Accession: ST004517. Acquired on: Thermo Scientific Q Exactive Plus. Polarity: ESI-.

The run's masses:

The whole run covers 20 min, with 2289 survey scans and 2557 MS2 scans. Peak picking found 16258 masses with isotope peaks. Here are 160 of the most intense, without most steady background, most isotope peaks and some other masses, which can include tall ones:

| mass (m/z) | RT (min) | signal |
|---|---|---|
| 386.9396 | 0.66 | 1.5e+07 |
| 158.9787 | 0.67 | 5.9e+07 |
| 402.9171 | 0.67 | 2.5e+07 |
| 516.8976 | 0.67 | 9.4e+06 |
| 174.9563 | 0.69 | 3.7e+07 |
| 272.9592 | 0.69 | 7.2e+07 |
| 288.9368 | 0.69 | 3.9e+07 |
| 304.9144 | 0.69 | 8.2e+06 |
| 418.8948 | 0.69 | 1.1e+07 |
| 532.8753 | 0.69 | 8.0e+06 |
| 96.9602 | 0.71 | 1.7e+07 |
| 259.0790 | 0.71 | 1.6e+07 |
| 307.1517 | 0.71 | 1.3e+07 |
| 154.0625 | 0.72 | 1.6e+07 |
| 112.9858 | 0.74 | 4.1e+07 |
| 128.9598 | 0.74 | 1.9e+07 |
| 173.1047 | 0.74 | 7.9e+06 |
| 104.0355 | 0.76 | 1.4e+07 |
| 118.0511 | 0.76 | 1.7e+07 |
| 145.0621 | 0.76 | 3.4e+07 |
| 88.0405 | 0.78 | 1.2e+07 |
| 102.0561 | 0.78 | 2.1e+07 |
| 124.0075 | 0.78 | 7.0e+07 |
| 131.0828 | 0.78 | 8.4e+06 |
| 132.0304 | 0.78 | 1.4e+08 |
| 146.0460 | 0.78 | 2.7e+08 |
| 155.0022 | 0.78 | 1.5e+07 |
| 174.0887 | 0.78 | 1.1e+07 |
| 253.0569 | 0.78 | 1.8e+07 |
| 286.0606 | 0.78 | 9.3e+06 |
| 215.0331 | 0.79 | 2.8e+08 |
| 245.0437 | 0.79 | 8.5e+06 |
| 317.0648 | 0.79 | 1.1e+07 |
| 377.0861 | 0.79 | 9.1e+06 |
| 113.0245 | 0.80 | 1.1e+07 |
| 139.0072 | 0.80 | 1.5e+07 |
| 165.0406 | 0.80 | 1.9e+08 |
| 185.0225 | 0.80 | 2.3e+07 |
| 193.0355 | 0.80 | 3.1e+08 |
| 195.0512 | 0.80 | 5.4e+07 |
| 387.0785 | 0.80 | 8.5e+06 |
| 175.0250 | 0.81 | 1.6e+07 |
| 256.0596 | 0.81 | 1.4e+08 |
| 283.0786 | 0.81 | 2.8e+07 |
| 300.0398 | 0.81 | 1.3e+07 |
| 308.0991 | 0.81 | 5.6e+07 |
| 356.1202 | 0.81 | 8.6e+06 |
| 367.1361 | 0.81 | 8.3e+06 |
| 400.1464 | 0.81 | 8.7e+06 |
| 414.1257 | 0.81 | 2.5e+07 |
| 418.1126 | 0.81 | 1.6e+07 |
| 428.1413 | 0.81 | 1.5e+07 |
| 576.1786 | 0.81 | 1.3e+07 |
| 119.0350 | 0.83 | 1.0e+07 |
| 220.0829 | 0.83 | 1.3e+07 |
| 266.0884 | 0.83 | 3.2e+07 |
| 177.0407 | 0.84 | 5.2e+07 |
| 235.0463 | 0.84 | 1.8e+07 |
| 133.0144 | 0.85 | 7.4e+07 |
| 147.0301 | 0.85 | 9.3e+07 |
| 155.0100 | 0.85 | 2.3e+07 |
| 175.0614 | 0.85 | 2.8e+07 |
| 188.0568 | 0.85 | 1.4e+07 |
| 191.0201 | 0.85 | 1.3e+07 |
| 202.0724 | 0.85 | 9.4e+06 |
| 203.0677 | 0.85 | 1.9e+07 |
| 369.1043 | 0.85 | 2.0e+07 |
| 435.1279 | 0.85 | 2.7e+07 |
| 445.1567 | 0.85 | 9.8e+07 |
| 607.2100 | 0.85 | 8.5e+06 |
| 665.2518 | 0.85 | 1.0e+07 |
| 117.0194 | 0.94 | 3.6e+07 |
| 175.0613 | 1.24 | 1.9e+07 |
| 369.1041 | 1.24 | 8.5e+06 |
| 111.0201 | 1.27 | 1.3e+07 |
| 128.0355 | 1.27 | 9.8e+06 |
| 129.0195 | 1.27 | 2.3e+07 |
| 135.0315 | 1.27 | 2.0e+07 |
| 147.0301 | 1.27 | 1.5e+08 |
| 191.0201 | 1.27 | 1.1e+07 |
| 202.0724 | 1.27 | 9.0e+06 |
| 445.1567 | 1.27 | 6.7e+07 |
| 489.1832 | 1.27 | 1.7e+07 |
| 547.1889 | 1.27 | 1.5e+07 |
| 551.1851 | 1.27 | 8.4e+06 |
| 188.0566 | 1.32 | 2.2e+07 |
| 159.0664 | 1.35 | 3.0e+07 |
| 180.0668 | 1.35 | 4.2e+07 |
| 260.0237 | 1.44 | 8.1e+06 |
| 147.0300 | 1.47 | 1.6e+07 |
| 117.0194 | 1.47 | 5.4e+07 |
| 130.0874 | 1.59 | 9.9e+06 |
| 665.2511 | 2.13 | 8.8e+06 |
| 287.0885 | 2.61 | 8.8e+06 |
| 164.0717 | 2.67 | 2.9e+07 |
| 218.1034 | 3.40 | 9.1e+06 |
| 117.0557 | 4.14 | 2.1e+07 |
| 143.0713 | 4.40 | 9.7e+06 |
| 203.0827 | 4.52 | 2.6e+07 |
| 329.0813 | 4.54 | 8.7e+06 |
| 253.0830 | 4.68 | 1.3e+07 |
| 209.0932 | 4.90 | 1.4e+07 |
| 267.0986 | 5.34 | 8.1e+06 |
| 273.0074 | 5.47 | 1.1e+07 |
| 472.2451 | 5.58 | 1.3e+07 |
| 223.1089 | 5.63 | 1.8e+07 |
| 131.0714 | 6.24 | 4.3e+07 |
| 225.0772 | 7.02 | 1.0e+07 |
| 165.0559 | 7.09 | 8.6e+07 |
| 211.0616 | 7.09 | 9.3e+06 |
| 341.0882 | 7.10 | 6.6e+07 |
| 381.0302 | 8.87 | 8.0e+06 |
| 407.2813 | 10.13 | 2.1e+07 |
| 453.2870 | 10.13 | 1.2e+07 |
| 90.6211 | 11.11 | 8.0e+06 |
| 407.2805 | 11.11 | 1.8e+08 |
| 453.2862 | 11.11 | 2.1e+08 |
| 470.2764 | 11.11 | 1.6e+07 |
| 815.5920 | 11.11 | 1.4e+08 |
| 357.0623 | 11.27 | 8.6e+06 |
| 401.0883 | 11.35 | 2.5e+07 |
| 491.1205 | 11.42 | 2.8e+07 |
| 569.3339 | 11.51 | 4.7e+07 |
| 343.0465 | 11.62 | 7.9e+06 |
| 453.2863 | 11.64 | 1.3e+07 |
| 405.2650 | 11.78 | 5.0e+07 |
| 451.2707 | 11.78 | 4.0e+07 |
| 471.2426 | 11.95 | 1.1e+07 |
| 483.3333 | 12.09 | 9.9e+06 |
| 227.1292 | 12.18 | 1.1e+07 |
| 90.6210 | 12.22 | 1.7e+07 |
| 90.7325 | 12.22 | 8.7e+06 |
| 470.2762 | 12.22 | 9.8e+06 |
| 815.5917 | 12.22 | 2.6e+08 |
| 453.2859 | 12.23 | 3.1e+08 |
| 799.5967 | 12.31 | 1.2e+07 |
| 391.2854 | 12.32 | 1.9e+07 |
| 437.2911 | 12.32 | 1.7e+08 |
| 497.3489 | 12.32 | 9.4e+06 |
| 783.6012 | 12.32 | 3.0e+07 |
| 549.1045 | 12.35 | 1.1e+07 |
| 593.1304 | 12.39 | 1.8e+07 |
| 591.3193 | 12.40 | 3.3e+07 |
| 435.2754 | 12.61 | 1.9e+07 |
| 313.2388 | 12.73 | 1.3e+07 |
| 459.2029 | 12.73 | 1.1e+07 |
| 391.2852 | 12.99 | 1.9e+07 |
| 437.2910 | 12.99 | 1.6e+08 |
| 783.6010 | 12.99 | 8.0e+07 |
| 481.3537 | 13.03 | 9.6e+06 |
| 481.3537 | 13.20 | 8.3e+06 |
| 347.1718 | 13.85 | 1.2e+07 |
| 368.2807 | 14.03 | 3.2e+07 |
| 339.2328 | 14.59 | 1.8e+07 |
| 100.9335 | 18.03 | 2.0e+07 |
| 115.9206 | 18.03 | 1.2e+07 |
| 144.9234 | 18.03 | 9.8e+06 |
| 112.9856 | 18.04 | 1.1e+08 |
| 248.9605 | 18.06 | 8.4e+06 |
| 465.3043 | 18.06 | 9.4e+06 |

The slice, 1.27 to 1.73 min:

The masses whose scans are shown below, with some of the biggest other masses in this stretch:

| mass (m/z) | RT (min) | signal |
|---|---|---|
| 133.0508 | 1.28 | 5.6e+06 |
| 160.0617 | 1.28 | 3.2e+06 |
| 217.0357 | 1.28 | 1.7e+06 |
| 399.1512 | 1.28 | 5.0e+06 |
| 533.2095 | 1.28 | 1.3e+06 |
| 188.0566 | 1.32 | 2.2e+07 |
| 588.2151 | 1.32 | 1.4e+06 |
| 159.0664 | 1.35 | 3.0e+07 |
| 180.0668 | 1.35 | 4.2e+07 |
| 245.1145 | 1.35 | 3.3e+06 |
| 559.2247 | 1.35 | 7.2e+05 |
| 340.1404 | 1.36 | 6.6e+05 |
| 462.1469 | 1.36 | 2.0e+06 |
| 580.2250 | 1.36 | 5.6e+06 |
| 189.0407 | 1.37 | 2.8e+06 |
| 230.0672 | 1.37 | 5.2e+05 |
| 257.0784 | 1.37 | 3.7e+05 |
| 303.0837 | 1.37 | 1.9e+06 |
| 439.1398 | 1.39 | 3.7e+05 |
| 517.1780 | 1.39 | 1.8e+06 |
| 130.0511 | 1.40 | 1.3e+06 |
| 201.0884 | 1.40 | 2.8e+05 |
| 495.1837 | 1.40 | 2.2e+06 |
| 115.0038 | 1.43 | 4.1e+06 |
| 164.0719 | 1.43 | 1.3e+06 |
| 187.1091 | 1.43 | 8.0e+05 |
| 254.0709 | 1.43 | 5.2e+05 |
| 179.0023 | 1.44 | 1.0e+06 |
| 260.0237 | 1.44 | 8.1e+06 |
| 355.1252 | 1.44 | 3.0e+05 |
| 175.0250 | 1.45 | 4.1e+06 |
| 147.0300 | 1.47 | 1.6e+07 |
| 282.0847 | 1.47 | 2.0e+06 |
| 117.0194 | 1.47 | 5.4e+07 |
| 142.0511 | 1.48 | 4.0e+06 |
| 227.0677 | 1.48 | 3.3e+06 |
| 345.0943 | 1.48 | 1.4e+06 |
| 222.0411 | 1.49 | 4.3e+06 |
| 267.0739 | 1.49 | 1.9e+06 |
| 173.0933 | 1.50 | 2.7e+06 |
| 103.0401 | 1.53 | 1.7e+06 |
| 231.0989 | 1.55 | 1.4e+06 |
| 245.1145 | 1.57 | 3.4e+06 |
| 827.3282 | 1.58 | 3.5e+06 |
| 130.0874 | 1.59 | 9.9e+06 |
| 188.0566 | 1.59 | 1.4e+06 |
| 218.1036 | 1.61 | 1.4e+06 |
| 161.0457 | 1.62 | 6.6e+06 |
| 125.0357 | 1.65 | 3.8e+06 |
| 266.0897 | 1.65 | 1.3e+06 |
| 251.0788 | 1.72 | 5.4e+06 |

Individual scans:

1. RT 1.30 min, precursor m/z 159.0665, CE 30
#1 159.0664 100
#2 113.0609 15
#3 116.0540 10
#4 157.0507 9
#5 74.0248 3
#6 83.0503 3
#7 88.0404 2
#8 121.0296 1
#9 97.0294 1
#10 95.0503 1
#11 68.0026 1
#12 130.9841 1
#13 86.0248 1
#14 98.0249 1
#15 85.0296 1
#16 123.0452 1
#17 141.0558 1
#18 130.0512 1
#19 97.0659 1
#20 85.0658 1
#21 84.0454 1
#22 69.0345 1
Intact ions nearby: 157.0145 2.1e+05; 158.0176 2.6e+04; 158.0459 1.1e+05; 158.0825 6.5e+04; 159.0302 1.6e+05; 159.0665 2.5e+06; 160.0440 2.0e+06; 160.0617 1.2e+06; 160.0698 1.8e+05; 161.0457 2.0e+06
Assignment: Assigned ions: 113.0609 C6H9O2-, 97.0294 C5H5O2-, 83.0503 C5H7O-. Composition C7H11O4-; not identified further.

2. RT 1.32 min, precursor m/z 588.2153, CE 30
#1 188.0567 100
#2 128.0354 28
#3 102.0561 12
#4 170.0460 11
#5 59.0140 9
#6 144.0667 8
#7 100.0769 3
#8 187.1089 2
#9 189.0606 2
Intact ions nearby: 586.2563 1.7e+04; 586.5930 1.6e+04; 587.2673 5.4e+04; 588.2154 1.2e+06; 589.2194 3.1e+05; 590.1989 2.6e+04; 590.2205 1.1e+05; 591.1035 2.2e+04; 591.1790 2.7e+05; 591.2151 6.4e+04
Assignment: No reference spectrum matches. Ranked ion formulas (unconfirmed): C35H30N3O6- 0.38.

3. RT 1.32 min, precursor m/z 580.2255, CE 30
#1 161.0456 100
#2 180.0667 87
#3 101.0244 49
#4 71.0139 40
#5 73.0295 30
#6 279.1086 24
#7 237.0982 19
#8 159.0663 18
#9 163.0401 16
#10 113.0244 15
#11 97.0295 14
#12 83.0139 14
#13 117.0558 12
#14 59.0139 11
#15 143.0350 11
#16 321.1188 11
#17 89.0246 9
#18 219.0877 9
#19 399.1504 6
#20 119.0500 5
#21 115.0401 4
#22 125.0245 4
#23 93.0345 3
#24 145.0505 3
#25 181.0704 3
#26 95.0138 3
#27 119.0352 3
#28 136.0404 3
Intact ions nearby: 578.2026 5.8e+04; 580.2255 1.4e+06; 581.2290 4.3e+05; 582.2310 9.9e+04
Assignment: Assigned ions: 180.0667 C9H10NO3-, 161.0456 C6H9O5-, 101.0244 C4H5O3-, 71.0139 C3H3O2-. Level 4: C24H38NO15-.

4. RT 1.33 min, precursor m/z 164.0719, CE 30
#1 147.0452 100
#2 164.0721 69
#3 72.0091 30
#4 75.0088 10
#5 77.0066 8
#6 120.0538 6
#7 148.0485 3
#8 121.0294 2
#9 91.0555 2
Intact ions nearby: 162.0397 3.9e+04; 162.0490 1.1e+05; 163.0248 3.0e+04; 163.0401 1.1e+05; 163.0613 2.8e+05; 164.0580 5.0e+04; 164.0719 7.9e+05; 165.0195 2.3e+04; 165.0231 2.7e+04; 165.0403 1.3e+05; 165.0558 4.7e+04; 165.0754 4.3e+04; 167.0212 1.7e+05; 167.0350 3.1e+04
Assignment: Losses: H3N (ammonia) to 147.0452, C7H8 (toluene) to 72.0091. [M-H]-, C9H11NO2, c1(CC(N)C(=O)O)ccccc1, Phenylalanine [level 2]

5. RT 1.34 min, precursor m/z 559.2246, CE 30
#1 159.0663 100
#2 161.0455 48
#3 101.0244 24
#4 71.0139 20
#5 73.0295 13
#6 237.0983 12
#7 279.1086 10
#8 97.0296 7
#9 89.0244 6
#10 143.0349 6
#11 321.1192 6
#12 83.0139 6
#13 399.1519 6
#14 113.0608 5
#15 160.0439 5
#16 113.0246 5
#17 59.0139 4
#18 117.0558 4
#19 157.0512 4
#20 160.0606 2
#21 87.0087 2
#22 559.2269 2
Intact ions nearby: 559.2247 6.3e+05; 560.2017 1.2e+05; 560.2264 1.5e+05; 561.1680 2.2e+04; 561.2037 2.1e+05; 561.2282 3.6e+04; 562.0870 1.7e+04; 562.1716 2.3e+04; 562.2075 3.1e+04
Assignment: Fragments: 161.0455 C6H9O5-, 159.0663 C7H11O4-, 101.0244 C4H5O3-, 71.0139 C3H3O2-. Ion formula probably C22H39O16-.
Possible structures (probability): 10% COCC1OC(OC2OCC(O)C(O)C2OC)C(OC)C(O)C1OC1OC(C)C(OC)C(O)C1O as [M+HCOO]- | 4% CCC(C)(CC1OC(OCC2OC(O)C(O)C(O)C2O)C(O)C(O)C1O)OC1OC(CO)C(O)C(O)C1O as [M-H]- | 4% CCC(C)(OC1OC(CO)C(O)C(O)C1O)C1C(CO)OC(OC2C(CO)OC(O)C(O)C2O)C(O)C1O as [M-H]- | 82% not listed

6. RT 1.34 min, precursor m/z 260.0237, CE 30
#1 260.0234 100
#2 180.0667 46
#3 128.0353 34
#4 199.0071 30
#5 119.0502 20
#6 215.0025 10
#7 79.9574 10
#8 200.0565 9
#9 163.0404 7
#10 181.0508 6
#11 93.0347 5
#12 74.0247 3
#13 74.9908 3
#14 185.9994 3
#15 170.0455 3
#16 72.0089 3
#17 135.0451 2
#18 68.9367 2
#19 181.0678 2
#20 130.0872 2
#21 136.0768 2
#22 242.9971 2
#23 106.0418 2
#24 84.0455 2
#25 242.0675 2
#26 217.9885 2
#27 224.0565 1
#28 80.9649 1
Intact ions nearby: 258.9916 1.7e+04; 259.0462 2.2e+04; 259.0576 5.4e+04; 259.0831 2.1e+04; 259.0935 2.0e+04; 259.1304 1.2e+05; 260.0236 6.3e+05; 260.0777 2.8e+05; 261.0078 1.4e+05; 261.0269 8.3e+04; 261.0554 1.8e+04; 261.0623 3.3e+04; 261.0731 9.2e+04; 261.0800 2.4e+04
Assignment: Fragment formulas: 180.0667 C9H10NO3-, 128.0353 C5H6NO3-. Likely tyrosine O-sulfate, NC(Cc1ccc(OS(=O)(=O)O)cc1)C(=O)O (C9H11NO6S, [M-H]-).
Possible structures for C9H11NO6S [M-H]- (probability): 74% tyrosine O-sulfate, NC(Cc1ccc(OS(=O)(=O)O)cc1)C(=O)O | 26% not listed

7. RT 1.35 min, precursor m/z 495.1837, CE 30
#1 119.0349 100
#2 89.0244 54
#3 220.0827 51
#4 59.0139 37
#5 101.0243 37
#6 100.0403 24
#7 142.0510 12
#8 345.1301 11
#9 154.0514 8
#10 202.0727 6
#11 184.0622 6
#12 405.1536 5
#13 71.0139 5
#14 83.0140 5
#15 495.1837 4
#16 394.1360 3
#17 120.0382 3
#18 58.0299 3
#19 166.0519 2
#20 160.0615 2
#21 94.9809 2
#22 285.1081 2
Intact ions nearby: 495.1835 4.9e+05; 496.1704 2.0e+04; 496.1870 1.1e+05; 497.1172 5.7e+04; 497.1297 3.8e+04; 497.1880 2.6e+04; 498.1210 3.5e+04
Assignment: Assigned product ions: 220.0827 C8H14NO6-, 119.0349 C4H7O4-, 89.0244 C3H5O3-. [M-H]- of C19H32N2O13; best candidate, uncertain: (NAG)(NAM)-None, CC(=O)NC1C(OC2C(CO)OC(O)C(NC(C)=O)C2OC(C)C(=O)O)OC(CO)C(O)C1O.
Possible structures for C19H32N2O13 [M-H]- (probability): 55% (NAG)(NAM)-None, CC(=O)NC1C(OC2C(CO)OC(O)C(NC(C)=O)C2OC(C)C(=O)O)OC(CO)C(O)C1O | 6% CC(=O)NC(C=O)C(OC(C)C(=O)O)C(OC1OC(CO)C(O)C(O)C1NC(C)=O)C(O)CO | 4% CC(=O)NC1C(OC2C(O)C(CO)OC(OC(C=O)CO)C2NC(C)=O)OC(CO)C(O)C1O | 3% CCOC(=O)CC(=O)NC1C(O)OC(CO)C(OC2OC(CO)C(O)C(O)C2NC(C)=O)C1O | 3% CC(=O)NC1C(O)OC(CO)C(O)C1OC(C)(C(=O)O)C1OC(CO)C(O)C(O)C1NC(C)=O | 29% not listed

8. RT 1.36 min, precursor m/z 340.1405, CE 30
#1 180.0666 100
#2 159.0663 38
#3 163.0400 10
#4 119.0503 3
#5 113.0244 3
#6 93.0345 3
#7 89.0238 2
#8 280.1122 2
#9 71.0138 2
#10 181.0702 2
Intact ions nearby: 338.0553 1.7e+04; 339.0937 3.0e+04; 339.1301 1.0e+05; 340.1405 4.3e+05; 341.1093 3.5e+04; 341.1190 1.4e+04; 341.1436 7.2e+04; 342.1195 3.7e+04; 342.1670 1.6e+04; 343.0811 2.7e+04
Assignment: Composition C16H22NO7-; not identified further.

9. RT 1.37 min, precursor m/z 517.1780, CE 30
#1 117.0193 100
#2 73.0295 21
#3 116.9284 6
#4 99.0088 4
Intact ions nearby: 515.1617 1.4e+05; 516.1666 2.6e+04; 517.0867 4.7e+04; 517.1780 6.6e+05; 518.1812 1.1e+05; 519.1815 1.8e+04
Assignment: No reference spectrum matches. Ranked ion formulas (unconfirmed): C19H33O16- 0.83; C32H25N2O5- 0.13. Under C19H33O16-: assigned product ions: 117.0193 C4H5O4-, 73.0295 C3H5O2-.

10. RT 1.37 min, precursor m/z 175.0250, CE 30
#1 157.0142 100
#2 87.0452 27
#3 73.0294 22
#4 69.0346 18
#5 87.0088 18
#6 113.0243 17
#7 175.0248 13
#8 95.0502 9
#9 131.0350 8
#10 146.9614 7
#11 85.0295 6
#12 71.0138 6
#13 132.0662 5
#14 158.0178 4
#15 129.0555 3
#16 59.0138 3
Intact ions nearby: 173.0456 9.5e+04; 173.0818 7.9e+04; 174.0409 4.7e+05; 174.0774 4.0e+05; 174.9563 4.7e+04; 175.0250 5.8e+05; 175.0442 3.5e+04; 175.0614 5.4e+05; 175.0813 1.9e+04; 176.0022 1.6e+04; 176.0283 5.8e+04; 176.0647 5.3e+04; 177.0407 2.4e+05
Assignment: Fragment formulas: 157.0142 C6H5O5-, 87.0452 C4H7O2-. Formula C6H8O6, ion [M-H]-. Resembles Tricarballylic acid (O=C(O)CC(CC(=O)O)C(=O)O) but not peak for peak; possibly an isomer.

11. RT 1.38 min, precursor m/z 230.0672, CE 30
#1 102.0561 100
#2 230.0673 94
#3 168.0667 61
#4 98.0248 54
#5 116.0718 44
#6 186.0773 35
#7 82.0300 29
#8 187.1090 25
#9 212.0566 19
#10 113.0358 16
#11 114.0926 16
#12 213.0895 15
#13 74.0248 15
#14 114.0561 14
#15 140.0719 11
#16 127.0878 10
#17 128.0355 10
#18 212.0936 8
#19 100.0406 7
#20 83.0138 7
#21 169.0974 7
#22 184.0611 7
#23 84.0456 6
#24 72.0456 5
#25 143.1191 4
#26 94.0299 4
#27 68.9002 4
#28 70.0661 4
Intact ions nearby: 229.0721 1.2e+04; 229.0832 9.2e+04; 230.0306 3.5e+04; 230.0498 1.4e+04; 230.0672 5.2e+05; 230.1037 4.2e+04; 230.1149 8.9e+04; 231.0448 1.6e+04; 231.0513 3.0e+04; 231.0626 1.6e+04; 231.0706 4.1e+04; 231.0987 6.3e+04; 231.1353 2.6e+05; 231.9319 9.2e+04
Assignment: Assigned ions: 168.0667 C8H10NO3-, 102.0561 C4H8NO2-. Composition C9H12NO6-; not identified further.

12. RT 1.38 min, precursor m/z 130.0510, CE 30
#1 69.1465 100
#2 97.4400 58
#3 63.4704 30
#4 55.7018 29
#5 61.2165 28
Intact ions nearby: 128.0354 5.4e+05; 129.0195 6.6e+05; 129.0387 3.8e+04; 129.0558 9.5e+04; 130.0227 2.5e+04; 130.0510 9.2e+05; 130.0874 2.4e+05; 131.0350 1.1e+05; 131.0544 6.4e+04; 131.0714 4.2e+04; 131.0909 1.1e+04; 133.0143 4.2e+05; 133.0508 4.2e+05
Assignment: Composition C5H8NO3-; not identified further. This scan alone may not settle the call. Some main peaks are unassigned, so the spectrum may be mixed.

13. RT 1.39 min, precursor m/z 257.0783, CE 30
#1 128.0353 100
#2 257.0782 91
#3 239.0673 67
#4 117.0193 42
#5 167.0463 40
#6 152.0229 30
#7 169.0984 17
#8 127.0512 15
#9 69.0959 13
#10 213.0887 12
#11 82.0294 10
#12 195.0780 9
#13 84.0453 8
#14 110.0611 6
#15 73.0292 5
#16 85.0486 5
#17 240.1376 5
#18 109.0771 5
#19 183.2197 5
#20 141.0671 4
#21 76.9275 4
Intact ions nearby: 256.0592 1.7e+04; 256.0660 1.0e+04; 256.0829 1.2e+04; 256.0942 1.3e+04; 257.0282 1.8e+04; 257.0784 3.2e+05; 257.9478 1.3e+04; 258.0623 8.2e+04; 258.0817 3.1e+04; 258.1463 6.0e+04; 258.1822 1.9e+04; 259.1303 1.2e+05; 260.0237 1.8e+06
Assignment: Composition C10H13N2O6-; not identified further.

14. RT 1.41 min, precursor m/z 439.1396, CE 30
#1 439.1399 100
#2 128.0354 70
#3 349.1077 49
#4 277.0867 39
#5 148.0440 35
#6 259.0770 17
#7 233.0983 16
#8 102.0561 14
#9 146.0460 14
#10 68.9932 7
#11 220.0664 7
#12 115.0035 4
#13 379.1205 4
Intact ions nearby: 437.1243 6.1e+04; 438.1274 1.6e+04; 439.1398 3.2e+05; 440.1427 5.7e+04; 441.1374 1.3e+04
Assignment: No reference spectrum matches. No formula scored well. Neutral losses: C6H10O5 to 277.0867, C6H12O6 to 259.0770.

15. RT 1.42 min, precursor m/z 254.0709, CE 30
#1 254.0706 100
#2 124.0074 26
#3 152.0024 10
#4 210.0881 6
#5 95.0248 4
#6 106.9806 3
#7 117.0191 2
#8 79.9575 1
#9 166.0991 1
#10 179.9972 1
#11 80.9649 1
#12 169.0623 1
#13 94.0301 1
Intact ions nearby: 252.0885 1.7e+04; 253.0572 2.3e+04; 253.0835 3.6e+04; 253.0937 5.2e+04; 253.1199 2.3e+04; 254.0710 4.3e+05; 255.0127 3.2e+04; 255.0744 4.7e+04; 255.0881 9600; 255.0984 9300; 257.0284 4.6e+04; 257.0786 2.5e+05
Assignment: Assigned product ions: 152.0024 C3H6NO4S-, 124.0074 C2H6NO3S-, 117.0191 C4H5O4-, 106.9806 C2H3O3S-. [M-H]- of C8H17NO6S; best candidate, uncertain: CC(C)(CO)C(O)C(=O)NCCS(=O)(=O)O. Class: Fatty Acyls.
Possible structures for C8H17NO6S [M-H]- (probability): 58% CC(C)(CO)C(O)C(=O)NCCS(=O)(=O)O | 42% not listed

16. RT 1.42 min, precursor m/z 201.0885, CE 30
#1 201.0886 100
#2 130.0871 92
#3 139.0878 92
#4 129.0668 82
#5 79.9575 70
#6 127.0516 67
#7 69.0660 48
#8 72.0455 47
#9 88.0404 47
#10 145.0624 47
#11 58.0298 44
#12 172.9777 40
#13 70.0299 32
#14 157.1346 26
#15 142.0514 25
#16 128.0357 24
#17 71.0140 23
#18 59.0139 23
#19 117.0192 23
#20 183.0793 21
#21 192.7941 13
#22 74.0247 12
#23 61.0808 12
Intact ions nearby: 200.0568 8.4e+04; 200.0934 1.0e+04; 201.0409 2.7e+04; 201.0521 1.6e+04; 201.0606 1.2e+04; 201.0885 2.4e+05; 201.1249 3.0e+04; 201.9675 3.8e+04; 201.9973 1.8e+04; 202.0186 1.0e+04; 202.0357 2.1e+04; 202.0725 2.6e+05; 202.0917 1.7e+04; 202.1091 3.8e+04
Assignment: Peaks explained: 139.0878 C7H11N2O-, 130.0871 C6H12NO2-. Composition C8H13N2O4-; not identified further. Class: Carboxylic acids and derivatives.

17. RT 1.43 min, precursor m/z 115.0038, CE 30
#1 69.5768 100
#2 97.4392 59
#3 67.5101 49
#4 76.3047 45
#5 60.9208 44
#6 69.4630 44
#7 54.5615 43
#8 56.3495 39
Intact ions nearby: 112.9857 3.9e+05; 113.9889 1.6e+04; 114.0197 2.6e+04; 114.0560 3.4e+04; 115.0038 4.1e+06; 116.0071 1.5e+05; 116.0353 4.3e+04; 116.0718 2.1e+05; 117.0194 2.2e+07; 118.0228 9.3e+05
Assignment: Composition C4H3O4-; not identified further. Another ion of the same compound would help confirm this. Some main peaks are unassigned, so the spectrum may be mixed.

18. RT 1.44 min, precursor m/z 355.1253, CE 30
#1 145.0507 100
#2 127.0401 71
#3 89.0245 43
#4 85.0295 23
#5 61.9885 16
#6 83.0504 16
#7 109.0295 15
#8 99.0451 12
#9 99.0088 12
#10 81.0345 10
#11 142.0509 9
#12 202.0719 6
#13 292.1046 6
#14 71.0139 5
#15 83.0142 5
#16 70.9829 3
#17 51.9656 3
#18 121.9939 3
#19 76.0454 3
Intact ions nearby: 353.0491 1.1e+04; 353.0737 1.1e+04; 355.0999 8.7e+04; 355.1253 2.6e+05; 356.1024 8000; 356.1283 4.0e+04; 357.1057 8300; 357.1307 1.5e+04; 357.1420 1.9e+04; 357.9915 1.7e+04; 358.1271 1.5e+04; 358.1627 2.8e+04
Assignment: Fragments: 145.0507 C6H9O4-, 127.0401 C6H7O3-. Ion formula probably C13H23O11-.

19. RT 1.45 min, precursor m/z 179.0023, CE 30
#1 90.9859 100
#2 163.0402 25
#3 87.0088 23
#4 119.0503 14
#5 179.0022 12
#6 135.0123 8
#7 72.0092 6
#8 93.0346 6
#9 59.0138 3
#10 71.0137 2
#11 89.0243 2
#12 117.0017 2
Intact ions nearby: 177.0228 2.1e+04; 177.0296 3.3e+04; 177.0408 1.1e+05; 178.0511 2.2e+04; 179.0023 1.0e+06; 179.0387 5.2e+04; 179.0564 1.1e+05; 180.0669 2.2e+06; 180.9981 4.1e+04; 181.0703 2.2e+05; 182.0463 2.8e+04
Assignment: Assigned product ions: 135.0123 C4H7O3S-, 90.9859 C2H3O2S-, 87.0088 C3H3O3-. Composition C5H7O5S-; not identified further.

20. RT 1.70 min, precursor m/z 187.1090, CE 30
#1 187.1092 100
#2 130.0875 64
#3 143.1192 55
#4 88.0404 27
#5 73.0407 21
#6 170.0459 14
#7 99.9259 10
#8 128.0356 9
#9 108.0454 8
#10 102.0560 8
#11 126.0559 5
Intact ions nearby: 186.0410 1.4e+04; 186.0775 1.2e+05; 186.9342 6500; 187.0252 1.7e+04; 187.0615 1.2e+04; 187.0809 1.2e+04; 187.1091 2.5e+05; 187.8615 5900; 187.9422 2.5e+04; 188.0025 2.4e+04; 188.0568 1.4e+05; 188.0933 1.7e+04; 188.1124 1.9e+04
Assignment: Fragment formulas: 143.1192 C7H15N2O-, 130.0875 C6H12NO2-, 88.0404 C3H6NO2-, 73.0407 C2H5N2O-. Ion C8H15N2O3-, likely [M-H]- of C8H16N2O3; structure open. Class: Carboxylic acids and derivatives.
Possible structures for C8H16N2O3 [M-H]- (probability): 6% Gly-Ile, CCC(C)C(NC(=O)CN)C(=O)O | 4% Gly-Leu, CC(C)CC(NC(=O)CN)C(=O)O | 90% not listed

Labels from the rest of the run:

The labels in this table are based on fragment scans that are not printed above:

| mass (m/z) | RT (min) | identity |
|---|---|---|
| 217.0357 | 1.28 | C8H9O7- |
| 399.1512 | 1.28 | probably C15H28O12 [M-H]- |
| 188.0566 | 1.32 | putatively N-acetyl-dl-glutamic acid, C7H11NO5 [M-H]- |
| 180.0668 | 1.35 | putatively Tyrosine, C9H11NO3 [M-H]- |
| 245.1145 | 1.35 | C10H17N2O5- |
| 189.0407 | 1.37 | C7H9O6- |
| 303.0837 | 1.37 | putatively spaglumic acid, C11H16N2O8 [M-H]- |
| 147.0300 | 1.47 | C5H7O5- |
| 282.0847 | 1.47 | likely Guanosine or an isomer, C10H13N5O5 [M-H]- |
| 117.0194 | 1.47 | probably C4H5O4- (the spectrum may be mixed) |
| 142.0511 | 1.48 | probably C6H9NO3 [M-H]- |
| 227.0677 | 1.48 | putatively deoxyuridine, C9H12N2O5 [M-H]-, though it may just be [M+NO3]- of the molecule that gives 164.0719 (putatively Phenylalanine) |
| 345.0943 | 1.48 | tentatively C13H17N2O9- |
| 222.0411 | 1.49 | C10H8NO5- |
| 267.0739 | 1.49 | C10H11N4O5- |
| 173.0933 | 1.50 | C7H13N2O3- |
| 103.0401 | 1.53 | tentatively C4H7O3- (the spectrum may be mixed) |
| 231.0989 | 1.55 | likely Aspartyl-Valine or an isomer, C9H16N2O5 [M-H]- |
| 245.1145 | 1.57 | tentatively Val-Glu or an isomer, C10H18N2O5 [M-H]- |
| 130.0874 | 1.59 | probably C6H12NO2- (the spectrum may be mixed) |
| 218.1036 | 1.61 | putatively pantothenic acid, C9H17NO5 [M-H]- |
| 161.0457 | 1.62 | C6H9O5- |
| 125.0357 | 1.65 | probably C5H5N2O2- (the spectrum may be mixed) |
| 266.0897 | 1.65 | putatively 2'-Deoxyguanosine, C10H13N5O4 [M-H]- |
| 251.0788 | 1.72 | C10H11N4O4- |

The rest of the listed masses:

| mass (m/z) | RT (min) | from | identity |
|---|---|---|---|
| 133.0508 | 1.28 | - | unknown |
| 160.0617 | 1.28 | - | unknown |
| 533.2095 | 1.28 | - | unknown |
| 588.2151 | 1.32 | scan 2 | unknown |
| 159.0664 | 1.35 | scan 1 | probably C7H11O4- |
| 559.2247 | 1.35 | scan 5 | tentatively C22H39O16- |
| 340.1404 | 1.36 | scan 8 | C16H22NO7- |
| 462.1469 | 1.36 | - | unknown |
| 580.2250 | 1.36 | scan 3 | C24H38NO15- |
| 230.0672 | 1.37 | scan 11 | C9H12NO6- |
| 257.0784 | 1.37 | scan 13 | C10H13N2O6- |
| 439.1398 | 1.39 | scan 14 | unknown |
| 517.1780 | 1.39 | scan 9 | unknown |
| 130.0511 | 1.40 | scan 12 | probably C5H8NO3- (the spectrum may be mixed) |
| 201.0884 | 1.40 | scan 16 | C8H13N2O4- |
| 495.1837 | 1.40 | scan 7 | tentatively (NAG)(NAM)-None, C19H32N2O13 [M-H]- |
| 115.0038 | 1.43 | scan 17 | probably C4H3O4- (the spectrum may be mixed) |
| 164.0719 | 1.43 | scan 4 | putatively Phenylalanine, C9H11NO2 [M-H]- |
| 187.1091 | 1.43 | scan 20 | probably C8H16N2O3 [M-H]- |
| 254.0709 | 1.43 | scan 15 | tentatively CC(C)(CO)C(O)C(=O)NCCS(=O)(=O)O, C8H17NO6S [M-H]- |
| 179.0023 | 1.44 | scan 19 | C5H7O5S- |
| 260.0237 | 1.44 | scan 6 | likely tyrosine O-sulfate, C9H11NO6S [M-H]- |
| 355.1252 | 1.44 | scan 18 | tentatively C13H23O11- |
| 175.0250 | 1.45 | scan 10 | tentatively Tricarballylic acid or an isomer, C6H8O6 [M-H]- |
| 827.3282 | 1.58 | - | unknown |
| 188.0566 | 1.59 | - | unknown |